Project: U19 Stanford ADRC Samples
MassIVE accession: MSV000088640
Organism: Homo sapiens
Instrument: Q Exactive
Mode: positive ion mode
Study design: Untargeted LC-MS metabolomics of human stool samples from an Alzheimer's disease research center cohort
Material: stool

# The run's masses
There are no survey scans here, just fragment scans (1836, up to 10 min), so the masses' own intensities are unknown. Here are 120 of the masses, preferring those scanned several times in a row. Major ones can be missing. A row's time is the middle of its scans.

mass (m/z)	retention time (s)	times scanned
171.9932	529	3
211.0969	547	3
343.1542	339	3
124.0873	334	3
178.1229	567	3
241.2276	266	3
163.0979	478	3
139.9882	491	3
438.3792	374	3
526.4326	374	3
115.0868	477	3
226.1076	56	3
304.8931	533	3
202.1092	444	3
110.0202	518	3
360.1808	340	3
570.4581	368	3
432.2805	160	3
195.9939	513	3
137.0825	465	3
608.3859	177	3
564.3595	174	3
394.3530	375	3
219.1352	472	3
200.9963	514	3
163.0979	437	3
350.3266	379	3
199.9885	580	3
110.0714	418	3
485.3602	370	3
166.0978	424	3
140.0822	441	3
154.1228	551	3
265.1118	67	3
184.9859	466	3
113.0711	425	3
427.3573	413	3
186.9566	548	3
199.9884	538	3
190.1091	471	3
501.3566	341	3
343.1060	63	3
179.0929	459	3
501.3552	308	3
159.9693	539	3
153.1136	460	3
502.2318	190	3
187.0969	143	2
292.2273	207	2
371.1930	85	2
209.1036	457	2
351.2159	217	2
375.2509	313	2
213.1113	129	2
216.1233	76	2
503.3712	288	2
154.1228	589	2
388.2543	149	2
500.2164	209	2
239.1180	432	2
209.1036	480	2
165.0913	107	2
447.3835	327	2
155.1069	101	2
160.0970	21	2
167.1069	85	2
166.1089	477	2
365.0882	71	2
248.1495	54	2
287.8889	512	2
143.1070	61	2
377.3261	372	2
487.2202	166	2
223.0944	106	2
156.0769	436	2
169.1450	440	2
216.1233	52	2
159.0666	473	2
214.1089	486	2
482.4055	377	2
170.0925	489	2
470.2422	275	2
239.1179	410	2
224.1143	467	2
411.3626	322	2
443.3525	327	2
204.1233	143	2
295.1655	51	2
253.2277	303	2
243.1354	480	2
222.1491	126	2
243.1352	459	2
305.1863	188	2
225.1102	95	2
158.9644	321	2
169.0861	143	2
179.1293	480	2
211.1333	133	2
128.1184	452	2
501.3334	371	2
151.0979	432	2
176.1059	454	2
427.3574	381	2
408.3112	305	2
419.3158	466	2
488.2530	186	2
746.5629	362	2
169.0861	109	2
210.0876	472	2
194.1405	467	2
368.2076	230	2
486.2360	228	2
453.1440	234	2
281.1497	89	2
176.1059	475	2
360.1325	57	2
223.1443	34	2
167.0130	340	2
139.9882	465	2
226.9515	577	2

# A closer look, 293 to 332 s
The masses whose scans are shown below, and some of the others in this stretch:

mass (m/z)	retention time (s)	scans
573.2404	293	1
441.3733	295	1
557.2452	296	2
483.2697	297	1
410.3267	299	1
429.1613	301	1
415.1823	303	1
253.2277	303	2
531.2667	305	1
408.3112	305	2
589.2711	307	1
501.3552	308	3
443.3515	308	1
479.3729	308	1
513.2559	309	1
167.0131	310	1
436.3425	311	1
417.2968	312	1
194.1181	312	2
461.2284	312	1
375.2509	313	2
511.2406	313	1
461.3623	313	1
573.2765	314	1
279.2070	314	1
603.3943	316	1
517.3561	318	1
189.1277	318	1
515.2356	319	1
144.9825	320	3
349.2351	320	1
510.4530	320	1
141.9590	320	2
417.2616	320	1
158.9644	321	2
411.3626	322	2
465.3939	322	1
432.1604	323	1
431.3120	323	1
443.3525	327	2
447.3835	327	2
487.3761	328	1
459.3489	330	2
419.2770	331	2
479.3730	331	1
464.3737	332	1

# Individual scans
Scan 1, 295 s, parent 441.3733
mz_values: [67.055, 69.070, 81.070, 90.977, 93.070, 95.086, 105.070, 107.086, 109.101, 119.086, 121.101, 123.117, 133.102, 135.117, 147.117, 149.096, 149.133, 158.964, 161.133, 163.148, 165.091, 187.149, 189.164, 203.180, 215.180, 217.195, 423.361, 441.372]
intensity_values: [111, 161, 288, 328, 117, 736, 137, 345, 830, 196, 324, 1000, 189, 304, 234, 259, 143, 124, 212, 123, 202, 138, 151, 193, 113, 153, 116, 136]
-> The ion is C30H49O2+. Estimated probability 1.00. Likely class: Prenol lipids.
Annotated peaks: 67.055: C5H7+; 69.070: C5H9+; 81.070: C6H9+; 93.070: C7H9+; 95.086: C7H11+; 105.070: C8H9+; 107.086: C8H11+; 109.101: C8H13+; 119.086: C9H11+; 121.101: C9H13+; 123.117: C9H15+; 133.102: C10H13+; 135.117: C10H15+; 147.117: C11H15+; 149.096: C10H13O+; 149.133: C11H17+; 161.133: C12H17+; 163.148: C12H19+; 165.091: C10H13O2+; 187.149: C14H19+; 189.164: C14H21+; 203.180: C15H23+; 215.180: C16H23+; 217.195: C16H25+; 441.372: C30H49O2+ precursor
Structure candidates for C30H48O2 [M+H]+, most likely first: allobetulone, CC1(C)CCC23CCC4(C)C(CCC5C6(C)CCC(=O)C(C)(C)C6CCC54C)C2C1OC3, p=8%; Betulinaldehyde, C=C(C)C1CCC2(C=O)CCC3(C)C(CCC4C5(C)CCC(O)C(C)(C)C5CCC43C)C12, p=4%; CC1(C)CCC23CCC4(C)C(CCC5C6(C)C(=O)CCC(C)(C)C6CCC54C)C2C1OC3, p=4%; C=C(C=O)C1CCC2(C)CCC3(C)C(CCC4C5(C)CCC(O)C(C)(C)C5CCC43C)C12, p=3%; not listed, p=81%

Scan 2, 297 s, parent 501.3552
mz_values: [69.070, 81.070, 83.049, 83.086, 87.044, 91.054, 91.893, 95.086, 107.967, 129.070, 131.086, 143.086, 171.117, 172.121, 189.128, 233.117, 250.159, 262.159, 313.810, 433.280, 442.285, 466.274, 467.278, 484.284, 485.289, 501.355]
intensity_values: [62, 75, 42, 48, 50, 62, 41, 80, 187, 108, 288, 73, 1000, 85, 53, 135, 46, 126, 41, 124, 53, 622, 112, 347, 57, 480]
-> Ion C29H50NaO5+, likely [M+Na]+ of C29H50O5; structure open. Another ion of the same compound would help confirm this. Estimated probability 0.90.
Annotated peaks: 69.070: C5H9+; 81.070: C6H9+; 83.049: C5H7O+; 83.086: C6H11+; 87.044: C4H7O2+; 91.054: C7H7+; 95.086: C7H11+; 129.070: C10H9+; 131.086: C10H11+; 143.086: C11H11+; 171.117: C13H15+; 189.128: C13H17O+; 233.117: C14H17O3+; 501.355: C29H50NaO5+ precursor

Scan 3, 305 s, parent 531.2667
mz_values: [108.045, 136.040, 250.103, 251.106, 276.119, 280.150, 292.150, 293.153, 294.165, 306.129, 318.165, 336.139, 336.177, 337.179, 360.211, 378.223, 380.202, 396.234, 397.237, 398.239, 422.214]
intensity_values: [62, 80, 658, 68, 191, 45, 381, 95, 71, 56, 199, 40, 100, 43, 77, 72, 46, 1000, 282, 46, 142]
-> Ion C32H36FN2O4+, likely [M+H]+ of C32H35FN2O4; structure open. Estimated probability 0.92. Likely class: Pyrroles.
Annotated peaks: 108.045: C6H6NO+; 250.103: C17H13FN+; 276.119: C19H15FN+; 280.150: C19H19FN+; 292.150: C20H19FN+; 294.165: C20H21FN+; 318.165: C22H21FN+; 336.177: C22H23FNO+; 422.214: C26H29FNO3+
Structure candidates for C32H35FN2O4 [M+H]+, most likely first: CC(O)CC(O)CCn1c(-c2ccc(F)cc2)c(-c2ccccc2)c(C(=O)Nc2ccc(O)cc2)c1C(C)C (in silico), p=13%; CC(O)CC(O)CCn1c(-c2ccc(F)cc2)c(-c2ccccc2)c(C(=O)Nc2ccccc2O)c1C(C)C (in silico), p=7%; not listed, p=80%

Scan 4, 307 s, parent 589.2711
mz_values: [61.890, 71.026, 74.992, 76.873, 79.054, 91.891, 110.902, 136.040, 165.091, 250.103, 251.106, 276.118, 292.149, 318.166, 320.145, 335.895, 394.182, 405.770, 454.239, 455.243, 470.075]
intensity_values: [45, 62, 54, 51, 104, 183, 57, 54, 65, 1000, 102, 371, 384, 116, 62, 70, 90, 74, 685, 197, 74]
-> Ion C34H38FN2O6+, likely [M+H]+ of C34H37FN2O6; structure open. Estimated probability 0.96. Likely class: Pyrroles.
Annotated peaks: 79.054: C6H7+; 165.091: C10H13O2+; 250.103: C17H13FN+; 276.118: C19H15FN+; 292.149: C20H19FN+; 318.166: C22H21FN+
Structure candidates for C34H37FN2O6 [M+H]+, most likely first: COC(=O)CC(O)CC(O)CCn1c(-c2ccc(F)cc2)c(-c2ccccc2)c(C(=O)Nc2ccc(O)cc2)c1C(C)C (in silico), p=6%; COC(=O)CC(O)CC(O)CCn1c(-c2ccc(F)cc2)c(-c2ccccc2)c(C(=O)Nc2ccccc2O)c1C(C)C (in silico), p=6%; not listed, p=88%

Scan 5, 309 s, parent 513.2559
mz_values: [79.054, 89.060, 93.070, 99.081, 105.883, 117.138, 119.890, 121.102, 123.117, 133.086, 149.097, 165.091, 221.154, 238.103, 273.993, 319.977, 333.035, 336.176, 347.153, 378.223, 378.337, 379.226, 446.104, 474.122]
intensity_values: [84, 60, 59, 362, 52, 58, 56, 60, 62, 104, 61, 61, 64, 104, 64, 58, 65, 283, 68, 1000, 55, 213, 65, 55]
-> Ion formula probably C32H34FN2O3+. Another ion of the same compound would help confirm this. Estimated probability 0.82.
Annotated peaks: 79.054: C6H7+; 93.070: C7H9+; 99.081: C6H11O+; 117.138: C6H17N2+; 123.117: C9H15+; 165.091: C10H13O2+; 238.103: C16H13FN+

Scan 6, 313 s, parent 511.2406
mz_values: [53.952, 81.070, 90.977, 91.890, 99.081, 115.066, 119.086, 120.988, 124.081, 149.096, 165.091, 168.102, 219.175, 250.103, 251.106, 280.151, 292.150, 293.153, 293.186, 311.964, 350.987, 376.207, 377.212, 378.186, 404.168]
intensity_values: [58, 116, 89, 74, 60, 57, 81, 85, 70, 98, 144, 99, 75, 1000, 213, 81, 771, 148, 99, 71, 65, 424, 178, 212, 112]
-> Low-mass fragments fit 149.096 C10H13O+, 119.086 C9H11+, 99.081 C6H11O+, 81.070 C6H9+. Formula: undetermined. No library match.

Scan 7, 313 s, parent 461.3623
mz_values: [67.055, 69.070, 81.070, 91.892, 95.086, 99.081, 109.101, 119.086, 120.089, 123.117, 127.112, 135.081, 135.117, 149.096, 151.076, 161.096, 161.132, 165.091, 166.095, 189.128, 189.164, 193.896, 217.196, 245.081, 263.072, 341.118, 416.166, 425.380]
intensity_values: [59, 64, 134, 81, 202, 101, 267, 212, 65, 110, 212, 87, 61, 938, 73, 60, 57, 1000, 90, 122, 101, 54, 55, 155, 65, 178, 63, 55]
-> Ion formula probably C29H49O4+. Estimated probability 0.73.
Annotated peaks: 67.055: C5H7+; 69.070: C5H9+; 81.070: C6H9+; 95.086: C7H11+; 99.081: C6H11O+; 109.101: C8H13+; 119.086: C9H11+; 123.117: C9H15+; 127.112: C8H15O+; 135.081: C9H11O+; 135.117: C10H15+; 149.096: C10H13O+; 151.076: C9H11O2+; 161.096: C11H13O+; 161.132: C12H17+; 165.091: C10H13O2+; 189.128: C13H17O+; 189.164: C14H21+; 217.196: C16H25+

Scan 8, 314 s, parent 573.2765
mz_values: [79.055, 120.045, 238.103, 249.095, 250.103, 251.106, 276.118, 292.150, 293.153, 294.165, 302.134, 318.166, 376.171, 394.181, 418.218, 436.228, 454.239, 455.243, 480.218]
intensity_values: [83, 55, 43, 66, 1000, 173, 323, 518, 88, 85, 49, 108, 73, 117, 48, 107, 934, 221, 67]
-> Ion C34H38FN2O5+, likely [M+H]+ of C34H37FN2O5; structure open. Estimated probability 0.98.
Annotated peaks: 120.045: C7H6NO+; 238.103: C16H13FN+; 250.103: C17H13FN+; 276.118: C19H15FN+; 292.150: C20H19FN+; 294.165: C20H21FN+; 302.134: C21H17FN+; 318.166: C22H21FN+
Structure candidates for C34H37FN2O5 [M+H]+, most likely first: COC(=O)CC(O)CC(O)CCn1c(-c2ccc(F)cc2)c(-c2ccccc2)c(C(=O)Nc2ccccc2)c1C(C)C, p=49%; COC(CC(=O)O)CC(O)CCn1c(-c2ccc(F)cc2)c(-c2ccccc2)c(C(=O)Nc2ccccc2)c1C(C)C, p=15%; CC(C)c1c(C(=O)Nc2ccccc2)c(-c2ccccc2)c(-c2ccc(F)cc2)n1CCC(O)CC(CO)CC(=O)O, p=3%; not listed, p=33%

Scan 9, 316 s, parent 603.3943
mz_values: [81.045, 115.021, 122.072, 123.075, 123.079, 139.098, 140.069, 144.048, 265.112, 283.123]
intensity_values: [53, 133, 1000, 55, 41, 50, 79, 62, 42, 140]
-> Low-mass fragments fit 122.072 C6H8N3+, 81.045 C4H5N2+. Formula: undetermined. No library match.

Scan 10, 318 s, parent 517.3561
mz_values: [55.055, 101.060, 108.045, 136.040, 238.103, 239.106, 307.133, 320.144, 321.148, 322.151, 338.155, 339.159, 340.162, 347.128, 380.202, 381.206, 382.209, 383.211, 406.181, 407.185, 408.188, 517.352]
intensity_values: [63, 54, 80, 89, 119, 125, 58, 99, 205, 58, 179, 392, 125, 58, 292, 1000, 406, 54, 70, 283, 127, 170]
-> Low-mass fragments fit 108.045 C6H6NO+, 101.060 C5H9O2+, 55.055 C4H7+. Formula: undetermined. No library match.

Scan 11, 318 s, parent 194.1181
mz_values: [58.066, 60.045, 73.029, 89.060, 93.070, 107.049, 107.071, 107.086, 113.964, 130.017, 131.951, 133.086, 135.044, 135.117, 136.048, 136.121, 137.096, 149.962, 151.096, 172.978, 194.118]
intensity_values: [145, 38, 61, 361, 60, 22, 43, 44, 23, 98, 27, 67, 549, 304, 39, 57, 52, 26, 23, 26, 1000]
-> Ion formula probably C11H16NO2+. Estimated probability 0.80.
Annotated peaks: 58.066: C3H8N+; 60.045: C2H6NO+; 73.029: C3H5O2+; 93.070: C7H9+; 107.049: C7H7O+; 107.086: C8H11+; 135.044: C8H7O2+; 135.117: C10H15+; 137.096: C9H13O+; 194.118: C11H16NO2+ precursor

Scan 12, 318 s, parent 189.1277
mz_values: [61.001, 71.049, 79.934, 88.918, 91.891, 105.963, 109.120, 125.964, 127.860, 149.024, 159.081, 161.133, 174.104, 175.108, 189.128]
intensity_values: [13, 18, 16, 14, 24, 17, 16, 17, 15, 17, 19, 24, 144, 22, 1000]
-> Ion C13H17O+, likely [M+H]+ of C13H16O; structure open. Estimated probability 0.81.
Annotated peaks: 71.049: C4H7O+; 159.081: C11H11O+; 161.133: C12H17+; 174.104: C12H14O+•; 189.128: C13H17O+ precursor
Structure candidates for C13H16O [M+H]+, most likely first: 4-ethylidene-1-methylspiro[4.5]deca-1,9-dien-3-one, CC=C1C(=O)C=C(C)C12C=CCCC2, p=17%; 2,6,7,8-tetramethyl-2H-chromene, Cc1cc2c(c(C)c1C)OC(C)C=C2, p=14%; 4,4,5,8-tetramethylchromene, Cc1ccc(C)c2c1OC=CC2(C)C, p=12%; not listed, p=57%

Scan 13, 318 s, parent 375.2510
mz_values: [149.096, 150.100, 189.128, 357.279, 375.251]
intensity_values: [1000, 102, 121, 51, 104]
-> Ion C21H36NaO4+, likely [M+Na]+ of C21H36O4; structure open. This scan alone may not settle the call. Estimated probability 0.71.
Annotated peaks: 149.096: C10H13O+; 189.128: C13H17O+; 375.251: C21H36NaO4+ precursor

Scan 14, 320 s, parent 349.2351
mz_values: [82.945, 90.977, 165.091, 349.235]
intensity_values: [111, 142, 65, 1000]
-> Ion formula probably C19H34NaO4+. May be an in-source fragment.

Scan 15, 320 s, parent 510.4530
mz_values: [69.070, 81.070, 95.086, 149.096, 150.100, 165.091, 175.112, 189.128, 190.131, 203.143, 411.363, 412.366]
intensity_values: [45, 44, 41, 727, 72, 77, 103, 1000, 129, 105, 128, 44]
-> Low-mass fragments fit 149.096 C10H13O+. Tentative formulas, best first: C31H60NO4+, score 0.42. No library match.

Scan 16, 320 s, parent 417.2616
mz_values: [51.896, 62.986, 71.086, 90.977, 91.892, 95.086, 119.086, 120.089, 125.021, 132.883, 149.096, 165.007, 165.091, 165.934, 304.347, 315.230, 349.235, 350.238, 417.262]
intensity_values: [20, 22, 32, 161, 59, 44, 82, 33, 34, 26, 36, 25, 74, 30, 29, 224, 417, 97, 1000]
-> Ion C23H38NaO5+, likely [M+Na]+ of C23H38O5; structure open. Estimated probability 0.84.
Annotated peaks: 71.086: C5H11+; 95.086: C7H11+; 119.086: C9H11+; 125.021: C4H6NaO3+; 149.096: C10H13O+; 165.091: C10H13O2+; 315.230: C19H32NaO2+; 349.235: C19H34NaO4+; 417.262: C23H38NaO5+ precursor

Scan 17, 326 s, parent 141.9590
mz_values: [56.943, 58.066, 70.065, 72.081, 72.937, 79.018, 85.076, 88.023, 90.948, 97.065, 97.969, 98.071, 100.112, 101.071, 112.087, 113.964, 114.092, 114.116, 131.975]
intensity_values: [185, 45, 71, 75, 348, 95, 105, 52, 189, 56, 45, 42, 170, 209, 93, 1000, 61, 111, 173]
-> Likely inorganic or metal-containing ion. Estimated probability 0.80.

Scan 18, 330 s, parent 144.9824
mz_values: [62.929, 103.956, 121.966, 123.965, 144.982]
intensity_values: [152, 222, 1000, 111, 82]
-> Likely inorganic or metal-containing ion. Estimated probability 0.80.

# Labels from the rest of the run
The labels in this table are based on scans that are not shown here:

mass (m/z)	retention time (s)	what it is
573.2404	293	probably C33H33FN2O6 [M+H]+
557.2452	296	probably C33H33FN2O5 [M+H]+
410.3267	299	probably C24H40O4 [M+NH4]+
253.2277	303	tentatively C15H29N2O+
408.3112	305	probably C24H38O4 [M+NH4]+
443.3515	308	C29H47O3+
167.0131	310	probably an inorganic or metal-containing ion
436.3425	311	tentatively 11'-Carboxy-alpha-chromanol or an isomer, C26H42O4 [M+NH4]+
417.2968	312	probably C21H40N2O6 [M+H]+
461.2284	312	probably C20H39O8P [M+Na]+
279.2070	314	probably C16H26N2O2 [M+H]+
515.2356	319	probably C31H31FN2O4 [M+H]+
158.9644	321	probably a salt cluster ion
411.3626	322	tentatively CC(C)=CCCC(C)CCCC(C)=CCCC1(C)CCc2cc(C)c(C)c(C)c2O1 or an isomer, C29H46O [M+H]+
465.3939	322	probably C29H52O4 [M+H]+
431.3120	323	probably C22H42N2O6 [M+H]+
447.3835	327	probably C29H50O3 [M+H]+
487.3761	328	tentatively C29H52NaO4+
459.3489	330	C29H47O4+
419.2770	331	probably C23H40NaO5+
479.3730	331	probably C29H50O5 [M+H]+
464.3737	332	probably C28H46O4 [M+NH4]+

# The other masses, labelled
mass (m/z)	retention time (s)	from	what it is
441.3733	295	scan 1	C30H49O2+
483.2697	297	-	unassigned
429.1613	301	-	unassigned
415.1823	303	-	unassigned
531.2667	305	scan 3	probably C32H35FN2O4 [M+H]+
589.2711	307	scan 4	probably C34H37FN2O6 [M+H]+
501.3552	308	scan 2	probably C29H50O5 [M+Na]+
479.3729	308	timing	probably [M+H]+ of the molecule that gives 501.3552 (C29H50O5)
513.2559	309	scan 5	tentatively C32H34FN2O3+
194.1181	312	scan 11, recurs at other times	tentatively C11H16NO2+ (perhaps background, or a peak's tail)
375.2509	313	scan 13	probably C21H36O4 [M+Na]+
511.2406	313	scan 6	unassigned
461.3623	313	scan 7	tentatively C29H49O4+
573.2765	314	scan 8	probably C34H37FN2O5 [M+H]+
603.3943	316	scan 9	unassigned
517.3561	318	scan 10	unassigned
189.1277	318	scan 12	probably C13H16O [M+H]+
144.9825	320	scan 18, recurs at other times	probably an inorganic or metal-containing ion (perhaps background, or a peak's tail)
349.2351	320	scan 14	tentatively C19H34NaO4+
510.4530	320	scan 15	unassigned
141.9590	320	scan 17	probably an inorganic or metal-containing ion
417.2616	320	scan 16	probably C23H38O5 [M+Na]+
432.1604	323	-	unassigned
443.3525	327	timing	probably [M+H-2H2O]+ of the molecule that gives 479.3730 (C29H50O5)

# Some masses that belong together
- At 308 s, 2 masses probably come from one molecule, C29H50O5: 501.3552 [M+Na]+ and 479.3729 [M+H]+.
- At 331 s, 2 masses probably come from one molecule, C29H50O5: 479.3730 [M+H]+ and 443.3525 [M+H-2H2O]+.